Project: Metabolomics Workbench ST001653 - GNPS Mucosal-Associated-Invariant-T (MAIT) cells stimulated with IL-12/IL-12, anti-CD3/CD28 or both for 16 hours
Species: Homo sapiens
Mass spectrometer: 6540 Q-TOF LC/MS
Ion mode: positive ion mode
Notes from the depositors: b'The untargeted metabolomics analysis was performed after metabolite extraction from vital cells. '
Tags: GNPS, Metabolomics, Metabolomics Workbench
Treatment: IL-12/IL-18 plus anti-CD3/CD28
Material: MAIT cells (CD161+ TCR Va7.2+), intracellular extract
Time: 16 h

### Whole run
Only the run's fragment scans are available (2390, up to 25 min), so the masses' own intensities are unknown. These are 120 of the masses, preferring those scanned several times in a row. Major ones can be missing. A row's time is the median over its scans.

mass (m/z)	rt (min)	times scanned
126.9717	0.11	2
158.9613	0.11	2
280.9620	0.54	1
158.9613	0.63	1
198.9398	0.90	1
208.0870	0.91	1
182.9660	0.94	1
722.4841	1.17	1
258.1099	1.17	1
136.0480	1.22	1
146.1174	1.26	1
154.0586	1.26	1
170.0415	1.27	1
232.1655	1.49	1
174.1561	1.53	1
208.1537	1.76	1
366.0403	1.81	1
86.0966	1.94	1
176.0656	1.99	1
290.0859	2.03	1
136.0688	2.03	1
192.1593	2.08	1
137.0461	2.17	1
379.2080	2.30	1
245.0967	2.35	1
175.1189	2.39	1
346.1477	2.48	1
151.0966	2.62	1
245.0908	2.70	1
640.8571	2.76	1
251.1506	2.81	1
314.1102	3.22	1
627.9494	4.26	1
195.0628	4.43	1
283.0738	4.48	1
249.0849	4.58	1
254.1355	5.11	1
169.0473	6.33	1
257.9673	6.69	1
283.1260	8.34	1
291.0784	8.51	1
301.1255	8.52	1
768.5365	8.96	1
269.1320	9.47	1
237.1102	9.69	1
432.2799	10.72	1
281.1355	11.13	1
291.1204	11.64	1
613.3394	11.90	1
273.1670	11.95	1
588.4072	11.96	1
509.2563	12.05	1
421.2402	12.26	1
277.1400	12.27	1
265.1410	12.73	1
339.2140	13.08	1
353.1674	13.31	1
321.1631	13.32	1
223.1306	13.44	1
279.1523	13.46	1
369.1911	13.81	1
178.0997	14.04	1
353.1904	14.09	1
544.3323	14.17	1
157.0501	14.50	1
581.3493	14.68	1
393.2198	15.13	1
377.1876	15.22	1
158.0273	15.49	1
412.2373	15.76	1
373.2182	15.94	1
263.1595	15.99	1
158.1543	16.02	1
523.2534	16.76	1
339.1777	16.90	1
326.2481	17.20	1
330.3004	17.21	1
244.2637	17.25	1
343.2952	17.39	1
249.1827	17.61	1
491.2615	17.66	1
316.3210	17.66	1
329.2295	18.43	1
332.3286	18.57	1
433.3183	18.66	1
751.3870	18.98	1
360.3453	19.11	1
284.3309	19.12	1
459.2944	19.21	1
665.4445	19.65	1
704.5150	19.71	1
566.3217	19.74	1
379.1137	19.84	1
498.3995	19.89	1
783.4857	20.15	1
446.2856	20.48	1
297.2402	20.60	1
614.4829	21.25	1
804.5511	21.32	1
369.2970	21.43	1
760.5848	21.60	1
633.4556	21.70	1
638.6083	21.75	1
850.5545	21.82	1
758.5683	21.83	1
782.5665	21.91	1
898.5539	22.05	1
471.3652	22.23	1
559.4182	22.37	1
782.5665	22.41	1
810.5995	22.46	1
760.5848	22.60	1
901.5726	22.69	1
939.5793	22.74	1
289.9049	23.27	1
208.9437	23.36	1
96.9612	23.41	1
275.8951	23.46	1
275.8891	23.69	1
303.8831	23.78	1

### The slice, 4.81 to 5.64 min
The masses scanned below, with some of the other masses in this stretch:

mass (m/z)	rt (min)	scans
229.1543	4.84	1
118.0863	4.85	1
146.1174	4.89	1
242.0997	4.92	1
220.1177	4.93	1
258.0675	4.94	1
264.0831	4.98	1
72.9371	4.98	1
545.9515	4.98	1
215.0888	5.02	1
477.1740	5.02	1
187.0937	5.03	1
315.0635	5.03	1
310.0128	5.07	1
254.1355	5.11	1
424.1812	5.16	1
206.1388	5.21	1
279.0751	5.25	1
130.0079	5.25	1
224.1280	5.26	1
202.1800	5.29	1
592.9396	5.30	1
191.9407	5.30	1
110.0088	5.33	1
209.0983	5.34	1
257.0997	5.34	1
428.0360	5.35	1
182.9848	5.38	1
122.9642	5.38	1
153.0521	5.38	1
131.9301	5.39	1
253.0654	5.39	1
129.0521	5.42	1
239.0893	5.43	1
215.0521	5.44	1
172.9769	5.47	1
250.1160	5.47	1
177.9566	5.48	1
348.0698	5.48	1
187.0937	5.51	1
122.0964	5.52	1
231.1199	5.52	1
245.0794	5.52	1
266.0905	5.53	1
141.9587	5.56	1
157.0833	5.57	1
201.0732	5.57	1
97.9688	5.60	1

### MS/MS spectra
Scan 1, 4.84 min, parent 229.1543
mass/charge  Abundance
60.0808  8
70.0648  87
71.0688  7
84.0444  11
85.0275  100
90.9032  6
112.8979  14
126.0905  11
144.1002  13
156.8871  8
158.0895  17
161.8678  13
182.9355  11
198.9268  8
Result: Best ion formula, uncertain: C11H21N2O3+. This spectrum alone may not be enough to confirm it.
Peaks: 126.0905 = C7H12NO+ loss of C4H9NO2 | 85.0275 = C4H5O2+ loss of C7H16N2O | 84.0444 = C4H6NO+ loss of C7H15NO2 | 70.0648 = C4H8N+ loss of C7H13NO3 | 60.0808 = C3H10N+ loss of C8H11NO3

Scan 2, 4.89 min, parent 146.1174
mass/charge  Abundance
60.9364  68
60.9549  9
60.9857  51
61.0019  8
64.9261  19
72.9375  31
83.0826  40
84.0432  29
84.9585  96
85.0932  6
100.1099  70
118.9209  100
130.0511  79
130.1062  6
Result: The ion is C7H16NO2+. Much of the strong signal is not assigned to this ion.

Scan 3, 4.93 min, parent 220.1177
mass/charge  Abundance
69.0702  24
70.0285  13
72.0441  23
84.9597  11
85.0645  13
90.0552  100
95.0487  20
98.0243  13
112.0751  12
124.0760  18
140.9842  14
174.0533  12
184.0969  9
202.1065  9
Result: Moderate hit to pantothenic acid, CC(C)(CO)C(O)C(=O)NCCC(=O)O; C9H17NO5 as [M+H]+. The formula is firmer than the structure. Compound class: Organic oxygen compounds / Organooxygen compounds.
Peaks: 202.1065 = C9H16NO4+ loss of H2O | 184.0969 = C9H14NO3+ loss of 2 H2O | 124.0760 = C7H10NO+ | 112.0751 = C6H10NO+ loss of C3H8O4 | 98.0243 = C4H4NO2+ | 95.0487 = C6H7O+ | 90.0552 = C3H8NO2+ loss of C6H10O3 | 85.0645 = C5H9O+ loss of C4H9NO4 | 72.0441 = C3H6NO+ loss of C6H12O4 | 70.0285 = C3H4NO+ loss of C6H14O4 | 69.0702 = C5H9+ loss of C4H9NO5

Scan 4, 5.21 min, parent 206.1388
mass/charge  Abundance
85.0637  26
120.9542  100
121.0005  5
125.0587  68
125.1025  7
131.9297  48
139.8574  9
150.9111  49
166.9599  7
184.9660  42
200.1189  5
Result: Best ion formula, uncertain: C9H20NO4+. Much of the strong signal is not assigned to this ion.

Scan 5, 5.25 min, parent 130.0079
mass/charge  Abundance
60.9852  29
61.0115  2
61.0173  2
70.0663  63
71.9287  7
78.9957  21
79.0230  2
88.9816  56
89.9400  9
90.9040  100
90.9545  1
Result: Likely inorganic or metal-containing ion.

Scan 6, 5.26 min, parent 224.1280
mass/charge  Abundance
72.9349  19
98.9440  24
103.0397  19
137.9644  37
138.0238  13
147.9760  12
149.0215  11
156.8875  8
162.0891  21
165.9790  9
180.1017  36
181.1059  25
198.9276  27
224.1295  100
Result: Best ion formula, uncertain: C12H18NO3+. Much of the strong signal is not assigned to this ion.

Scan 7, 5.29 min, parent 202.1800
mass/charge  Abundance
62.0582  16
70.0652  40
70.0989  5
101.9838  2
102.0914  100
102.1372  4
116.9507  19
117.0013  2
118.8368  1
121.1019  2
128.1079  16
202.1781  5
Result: [M+H]+ of C11H23NO2; best candidate, uncertain: 4-Hydroxy-1-(2-hydroxyethyl)-2,2,6,6-tetramethylpiperidine, CC1(C)CC(O)CC(C)(C)N1CCO. A better scan would help confirm this.
Peaks: 202.1781 = C11H24NO2+ precursor | 128.1079 = C7H14NO+ loss of C4H10O | 102.0914 = C5H12NO+ loss of C6H12O | 70.0652 = C4H8N+ loss of C7H16O2
Chance of each structure for C11H23NO2 [M+H]+: 56% 4-Hydroxy-1-(2-hydroxyethyl)-2,2,6,6-tetramethylpiperidine, CC1(C)CC(O)CC(C)(C)N1CCO | 3% 1-(methoxymethyl)-2,2,6,6-tetramethylpiperidin-4-ol, COCN1C(C)(C)CC(O)CC1(C)C | 41% not listed

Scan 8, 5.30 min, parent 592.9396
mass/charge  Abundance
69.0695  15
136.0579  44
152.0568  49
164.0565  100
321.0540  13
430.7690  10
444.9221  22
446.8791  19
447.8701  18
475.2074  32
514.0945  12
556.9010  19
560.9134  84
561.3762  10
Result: Neutral losses: CH4O to 560.9134. Fragments with one fitting formula: 69.0695 C5H9+. Formula: undetermined. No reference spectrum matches.

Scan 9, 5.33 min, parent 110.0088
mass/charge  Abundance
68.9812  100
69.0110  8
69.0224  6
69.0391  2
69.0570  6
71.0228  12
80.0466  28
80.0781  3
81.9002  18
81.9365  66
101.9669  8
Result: Likely inorganic or metal-containing ion. A better scan would help confirm this.

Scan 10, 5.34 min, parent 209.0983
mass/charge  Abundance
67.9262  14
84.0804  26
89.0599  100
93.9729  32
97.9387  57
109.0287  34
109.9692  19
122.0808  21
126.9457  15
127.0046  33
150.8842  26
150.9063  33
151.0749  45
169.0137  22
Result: Formula: undetermined. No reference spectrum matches.

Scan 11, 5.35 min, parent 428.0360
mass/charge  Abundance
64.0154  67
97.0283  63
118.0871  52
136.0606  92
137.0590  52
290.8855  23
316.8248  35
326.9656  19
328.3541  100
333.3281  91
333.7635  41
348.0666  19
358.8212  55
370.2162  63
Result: Best ion formula, uncertain: C10H16N5O10P2+. Much of the strong signal is not assigned to this ion.

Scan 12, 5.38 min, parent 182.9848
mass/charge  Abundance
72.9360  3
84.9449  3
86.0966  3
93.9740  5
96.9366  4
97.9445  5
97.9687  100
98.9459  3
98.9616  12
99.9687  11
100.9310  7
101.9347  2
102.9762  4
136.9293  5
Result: Likely inorganic or metal-containing ion.

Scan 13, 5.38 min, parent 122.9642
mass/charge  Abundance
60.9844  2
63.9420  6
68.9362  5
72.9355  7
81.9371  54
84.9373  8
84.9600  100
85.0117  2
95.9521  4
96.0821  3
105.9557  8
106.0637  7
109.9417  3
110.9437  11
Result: Likely inorganic or metal-containing ion.

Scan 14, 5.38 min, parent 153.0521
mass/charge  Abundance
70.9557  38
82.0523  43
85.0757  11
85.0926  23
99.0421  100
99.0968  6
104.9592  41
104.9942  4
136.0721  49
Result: Best ion formula, uncertain: C6H10NaO3+. Much of the strong signal is not assigned to this ion.

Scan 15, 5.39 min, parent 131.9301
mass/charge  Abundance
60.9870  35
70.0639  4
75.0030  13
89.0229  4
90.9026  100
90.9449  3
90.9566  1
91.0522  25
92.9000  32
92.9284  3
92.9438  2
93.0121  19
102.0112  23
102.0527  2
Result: Likely inorganic or metal-containing ion.

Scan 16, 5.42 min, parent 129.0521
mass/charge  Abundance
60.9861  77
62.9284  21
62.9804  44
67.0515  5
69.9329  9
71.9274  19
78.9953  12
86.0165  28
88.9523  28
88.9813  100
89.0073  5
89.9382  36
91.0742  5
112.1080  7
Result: Likely inorganic or metal-containing ion. A better scan would help confirm this.

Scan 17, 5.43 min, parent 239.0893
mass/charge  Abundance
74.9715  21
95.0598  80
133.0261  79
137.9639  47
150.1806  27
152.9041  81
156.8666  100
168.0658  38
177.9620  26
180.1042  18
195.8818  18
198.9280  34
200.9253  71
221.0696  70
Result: Fragments with one fitting formula: 168.0658 C8H10NO3+, 95.0598 C5H7N2+. Formula: undetermined. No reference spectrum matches.

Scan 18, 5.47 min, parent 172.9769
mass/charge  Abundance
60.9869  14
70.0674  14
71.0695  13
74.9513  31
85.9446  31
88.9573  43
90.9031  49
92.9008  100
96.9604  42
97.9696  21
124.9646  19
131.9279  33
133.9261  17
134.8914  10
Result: Likely inorganic or metal-containing ion.

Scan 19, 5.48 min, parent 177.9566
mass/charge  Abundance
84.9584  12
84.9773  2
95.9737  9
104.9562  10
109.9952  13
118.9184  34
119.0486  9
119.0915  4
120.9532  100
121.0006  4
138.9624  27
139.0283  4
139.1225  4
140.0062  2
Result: Likely inorganic or metal-containing ion.

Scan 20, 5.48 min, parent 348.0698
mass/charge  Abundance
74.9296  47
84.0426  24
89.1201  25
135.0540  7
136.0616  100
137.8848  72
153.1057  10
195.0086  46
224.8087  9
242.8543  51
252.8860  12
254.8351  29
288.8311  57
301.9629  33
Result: Best ion formula, uncertain: C10H15N5O7P+. A better scan would help confirm this. Much of the strong signal is not assigned to this ion.

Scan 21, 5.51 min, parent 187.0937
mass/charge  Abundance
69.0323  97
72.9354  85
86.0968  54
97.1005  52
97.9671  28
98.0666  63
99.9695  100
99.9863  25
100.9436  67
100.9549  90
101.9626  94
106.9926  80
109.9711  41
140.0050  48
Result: Formula: undetermined. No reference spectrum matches.

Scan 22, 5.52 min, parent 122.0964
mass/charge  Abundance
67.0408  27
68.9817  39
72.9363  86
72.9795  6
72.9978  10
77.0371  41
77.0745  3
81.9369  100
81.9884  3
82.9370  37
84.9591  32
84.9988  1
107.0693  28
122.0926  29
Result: Ion C8H12N+, likely [M+H]+ of C8H11N; structure open. Much of the strong signal is not assigned to this ion.

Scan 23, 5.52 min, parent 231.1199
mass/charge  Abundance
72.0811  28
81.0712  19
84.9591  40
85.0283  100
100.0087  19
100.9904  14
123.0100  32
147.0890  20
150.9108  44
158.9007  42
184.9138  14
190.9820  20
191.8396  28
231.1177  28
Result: Formula: undetermined. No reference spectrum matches.

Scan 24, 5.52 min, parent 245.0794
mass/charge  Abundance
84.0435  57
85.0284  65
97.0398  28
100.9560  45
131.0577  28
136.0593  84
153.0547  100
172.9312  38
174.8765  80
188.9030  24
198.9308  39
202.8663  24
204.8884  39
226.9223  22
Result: Fragments with one fitting formula: 153.0547 C8H9O3+, 97.0398 C4H5N2O+, 85.0284 C4H5O2+. Formula: undetermined. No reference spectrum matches.

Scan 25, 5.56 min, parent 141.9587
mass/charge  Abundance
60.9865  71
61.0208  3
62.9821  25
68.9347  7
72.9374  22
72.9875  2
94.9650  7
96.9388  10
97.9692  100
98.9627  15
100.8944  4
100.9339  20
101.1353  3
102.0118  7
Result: Likely inorganic or metal-containing ion.

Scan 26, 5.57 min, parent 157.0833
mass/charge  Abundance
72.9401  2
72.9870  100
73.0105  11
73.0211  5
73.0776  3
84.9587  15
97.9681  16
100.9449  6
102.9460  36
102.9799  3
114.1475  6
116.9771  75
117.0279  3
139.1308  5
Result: Likely inorganic or metal-containing ion.

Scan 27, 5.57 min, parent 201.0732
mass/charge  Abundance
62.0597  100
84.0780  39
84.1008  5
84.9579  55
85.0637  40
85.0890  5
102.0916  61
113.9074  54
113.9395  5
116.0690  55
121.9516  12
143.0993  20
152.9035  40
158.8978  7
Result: Fragments with one fitting formula: 62.0597 C2H8NO+. Formula: undetermined. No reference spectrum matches.

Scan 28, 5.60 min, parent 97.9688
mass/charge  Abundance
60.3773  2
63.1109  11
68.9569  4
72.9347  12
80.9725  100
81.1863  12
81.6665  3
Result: Likely inorganic or metal-containing ion. A better scan would help confirm this.

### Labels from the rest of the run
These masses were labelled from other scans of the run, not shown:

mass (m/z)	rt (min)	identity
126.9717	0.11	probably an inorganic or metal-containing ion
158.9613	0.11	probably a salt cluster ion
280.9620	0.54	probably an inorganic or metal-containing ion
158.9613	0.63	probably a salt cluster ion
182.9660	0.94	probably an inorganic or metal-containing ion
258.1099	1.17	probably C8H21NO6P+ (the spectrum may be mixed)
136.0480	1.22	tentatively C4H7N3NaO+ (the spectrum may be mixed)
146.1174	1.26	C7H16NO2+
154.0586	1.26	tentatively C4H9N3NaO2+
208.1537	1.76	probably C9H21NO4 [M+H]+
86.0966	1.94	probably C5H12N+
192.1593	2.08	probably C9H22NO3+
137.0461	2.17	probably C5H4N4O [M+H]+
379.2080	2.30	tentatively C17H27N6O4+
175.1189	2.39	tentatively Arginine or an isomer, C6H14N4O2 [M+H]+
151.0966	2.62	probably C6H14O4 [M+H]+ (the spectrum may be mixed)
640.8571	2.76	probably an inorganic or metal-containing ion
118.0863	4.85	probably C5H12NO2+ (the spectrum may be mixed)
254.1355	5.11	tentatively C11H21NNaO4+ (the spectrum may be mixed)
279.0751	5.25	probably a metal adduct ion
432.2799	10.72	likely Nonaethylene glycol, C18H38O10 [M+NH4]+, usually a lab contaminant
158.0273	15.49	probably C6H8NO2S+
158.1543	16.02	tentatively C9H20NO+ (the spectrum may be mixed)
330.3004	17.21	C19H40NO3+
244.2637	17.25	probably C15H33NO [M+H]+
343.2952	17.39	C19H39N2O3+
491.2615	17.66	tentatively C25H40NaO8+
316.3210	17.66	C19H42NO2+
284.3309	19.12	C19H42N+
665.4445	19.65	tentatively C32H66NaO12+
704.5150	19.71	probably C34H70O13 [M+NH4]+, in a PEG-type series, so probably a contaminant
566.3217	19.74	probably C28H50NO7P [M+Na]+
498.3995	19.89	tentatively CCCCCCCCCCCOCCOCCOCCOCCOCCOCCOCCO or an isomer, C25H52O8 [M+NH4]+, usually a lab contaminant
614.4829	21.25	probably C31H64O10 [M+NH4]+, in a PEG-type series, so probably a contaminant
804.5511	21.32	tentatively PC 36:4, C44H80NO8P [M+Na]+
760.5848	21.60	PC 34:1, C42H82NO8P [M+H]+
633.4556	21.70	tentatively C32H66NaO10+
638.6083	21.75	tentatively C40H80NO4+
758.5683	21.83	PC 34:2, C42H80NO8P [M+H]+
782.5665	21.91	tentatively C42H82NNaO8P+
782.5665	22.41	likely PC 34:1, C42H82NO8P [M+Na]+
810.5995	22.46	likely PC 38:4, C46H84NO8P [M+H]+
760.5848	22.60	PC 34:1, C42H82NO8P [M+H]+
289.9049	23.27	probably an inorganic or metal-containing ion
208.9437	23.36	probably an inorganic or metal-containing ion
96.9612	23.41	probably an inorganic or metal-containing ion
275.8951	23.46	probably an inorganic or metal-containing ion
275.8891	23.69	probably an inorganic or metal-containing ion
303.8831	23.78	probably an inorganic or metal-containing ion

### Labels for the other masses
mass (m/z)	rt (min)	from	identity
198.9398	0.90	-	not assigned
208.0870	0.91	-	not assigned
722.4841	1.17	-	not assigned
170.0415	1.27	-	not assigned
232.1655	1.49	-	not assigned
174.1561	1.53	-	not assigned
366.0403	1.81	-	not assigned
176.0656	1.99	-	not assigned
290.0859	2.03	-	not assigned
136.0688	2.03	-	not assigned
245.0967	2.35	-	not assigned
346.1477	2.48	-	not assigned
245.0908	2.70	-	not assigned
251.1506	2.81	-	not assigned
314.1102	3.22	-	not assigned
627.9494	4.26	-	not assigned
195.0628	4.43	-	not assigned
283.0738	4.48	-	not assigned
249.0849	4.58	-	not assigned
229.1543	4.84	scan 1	tentatively C11H21N2O3+
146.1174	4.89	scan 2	probably C7H16NO2+ (the spectrum may be mixed)
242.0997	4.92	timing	probably [M+Na]+ of the molecule that gives 220.1177 (tentatively pantothenic acid or an isomer)
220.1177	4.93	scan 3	tentatively pantothenic acid or an isomer, C9H17NO5 [M+H]+
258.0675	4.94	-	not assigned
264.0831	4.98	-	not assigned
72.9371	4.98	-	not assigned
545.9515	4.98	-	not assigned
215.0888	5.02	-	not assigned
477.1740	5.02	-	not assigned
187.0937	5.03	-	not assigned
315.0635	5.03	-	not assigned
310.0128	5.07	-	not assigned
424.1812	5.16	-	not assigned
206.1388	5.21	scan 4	tentatively C9H20NO4+ (the spectrum may be mixed)
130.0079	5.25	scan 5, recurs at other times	probably an inorganic or metal-containing ion (perhaps background, or a peak's tail)
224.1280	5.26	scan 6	tentatively C12H18NO3+ (the spectrum may be mixed)
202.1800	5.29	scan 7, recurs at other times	tentatively 4-Hydroxy-1-(2-hydroxyethyl)-2,2,6,6-tetramethylpiperidine, C11H23NO2 [M+H]+, usually a lab contaminant (perhaps background, or a peak's tail)
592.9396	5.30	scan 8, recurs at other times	not assigned (perhaps background, or a peak's tail)
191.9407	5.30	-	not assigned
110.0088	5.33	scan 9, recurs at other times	probably an inorganic or metal-containing ion (perhaps background, or a peak's tail)
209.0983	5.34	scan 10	not assigned
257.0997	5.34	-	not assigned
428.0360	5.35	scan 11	tentatively C10H16N5O10P2+ (the spectrum may be mixed)
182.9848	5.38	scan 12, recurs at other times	probably an inorganic or metal-containing ion (perhaps background, or a peak's tail)
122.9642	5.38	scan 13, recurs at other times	probably an inorganic or metal-containing ion (perhaps background, or a peak's tail)
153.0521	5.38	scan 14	tentatively C6H10NaO3+ (the spectrum may be mixed)
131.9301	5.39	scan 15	probably an inorganic or metal-containing ion
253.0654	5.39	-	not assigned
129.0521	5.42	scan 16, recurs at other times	probably an inorganic or metal-containing ion (perhaps background, or a peak's tail)
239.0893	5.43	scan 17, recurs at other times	not assigned (perhaps background, or a peak's tail)
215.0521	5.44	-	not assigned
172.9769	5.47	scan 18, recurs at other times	probably an inorganic or metal-containing ion (perhaps background, or a peak's tail)
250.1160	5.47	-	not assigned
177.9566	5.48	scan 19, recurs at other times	probably an inorganic or metal-containing ion (perhaps background, or a peak's tail)
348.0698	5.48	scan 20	tentatively C10H15N5O7P+ (the spectrum may be mixed)
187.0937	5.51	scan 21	not assigned
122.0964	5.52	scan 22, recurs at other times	probably C8H11N [M+H]+ (the spectrum may be mixed) (perhaps background, or a peak's tail)
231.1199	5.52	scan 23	not assigned
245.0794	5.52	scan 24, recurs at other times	not assigned (perhaps background, or a peak's tail)
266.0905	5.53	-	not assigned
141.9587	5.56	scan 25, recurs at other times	probably an inorganic or metal-containing ion (perhaps background, or a peak's tail)
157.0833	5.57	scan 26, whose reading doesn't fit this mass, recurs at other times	not assigned (perhaps background, or a peak's tail)
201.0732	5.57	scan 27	not assigned
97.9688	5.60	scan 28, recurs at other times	probably an inorganic or metal-containing ion (perhaps background, or a peak's tail)
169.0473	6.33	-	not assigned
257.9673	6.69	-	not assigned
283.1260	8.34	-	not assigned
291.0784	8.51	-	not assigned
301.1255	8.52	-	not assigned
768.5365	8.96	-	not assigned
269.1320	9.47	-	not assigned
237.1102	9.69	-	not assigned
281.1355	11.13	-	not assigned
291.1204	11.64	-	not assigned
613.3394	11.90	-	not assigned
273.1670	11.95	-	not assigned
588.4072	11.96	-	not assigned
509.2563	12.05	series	probably a PEG-type polymer or detergent, in a series with steps of C2H4O
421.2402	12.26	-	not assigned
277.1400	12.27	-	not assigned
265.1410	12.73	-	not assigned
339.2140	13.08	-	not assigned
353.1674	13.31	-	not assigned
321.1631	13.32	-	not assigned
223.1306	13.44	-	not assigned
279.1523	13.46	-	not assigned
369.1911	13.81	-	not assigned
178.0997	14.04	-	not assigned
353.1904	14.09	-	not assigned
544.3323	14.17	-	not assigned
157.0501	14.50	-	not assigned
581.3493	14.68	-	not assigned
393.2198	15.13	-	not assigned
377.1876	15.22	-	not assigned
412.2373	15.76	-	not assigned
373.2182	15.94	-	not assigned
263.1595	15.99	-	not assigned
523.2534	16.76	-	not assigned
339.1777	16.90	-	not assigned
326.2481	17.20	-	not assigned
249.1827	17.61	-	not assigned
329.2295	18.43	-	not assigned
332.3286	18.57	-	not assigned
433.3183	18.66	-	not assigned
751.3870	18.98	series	probably a PEG-type polymer or detergent, in a series with steps of C2H4O
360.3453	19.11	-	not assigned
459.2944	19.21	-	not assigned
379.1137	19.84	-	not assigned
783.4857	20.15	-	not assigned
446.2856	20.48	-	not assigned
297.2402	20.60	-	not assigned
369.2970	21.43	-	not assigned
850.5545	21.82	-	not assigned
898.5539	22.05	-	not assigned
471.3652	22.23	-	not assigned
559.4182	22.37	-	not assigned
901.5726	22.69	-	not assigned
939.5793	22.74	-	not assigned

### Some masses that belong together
- At 4.93 min, 2 masses probably come from one molecule, tentatively pantothenic acid or an isomer (C9H17NO5): 220.1177 [M+H]+ and 242.0997 [M+Na]+.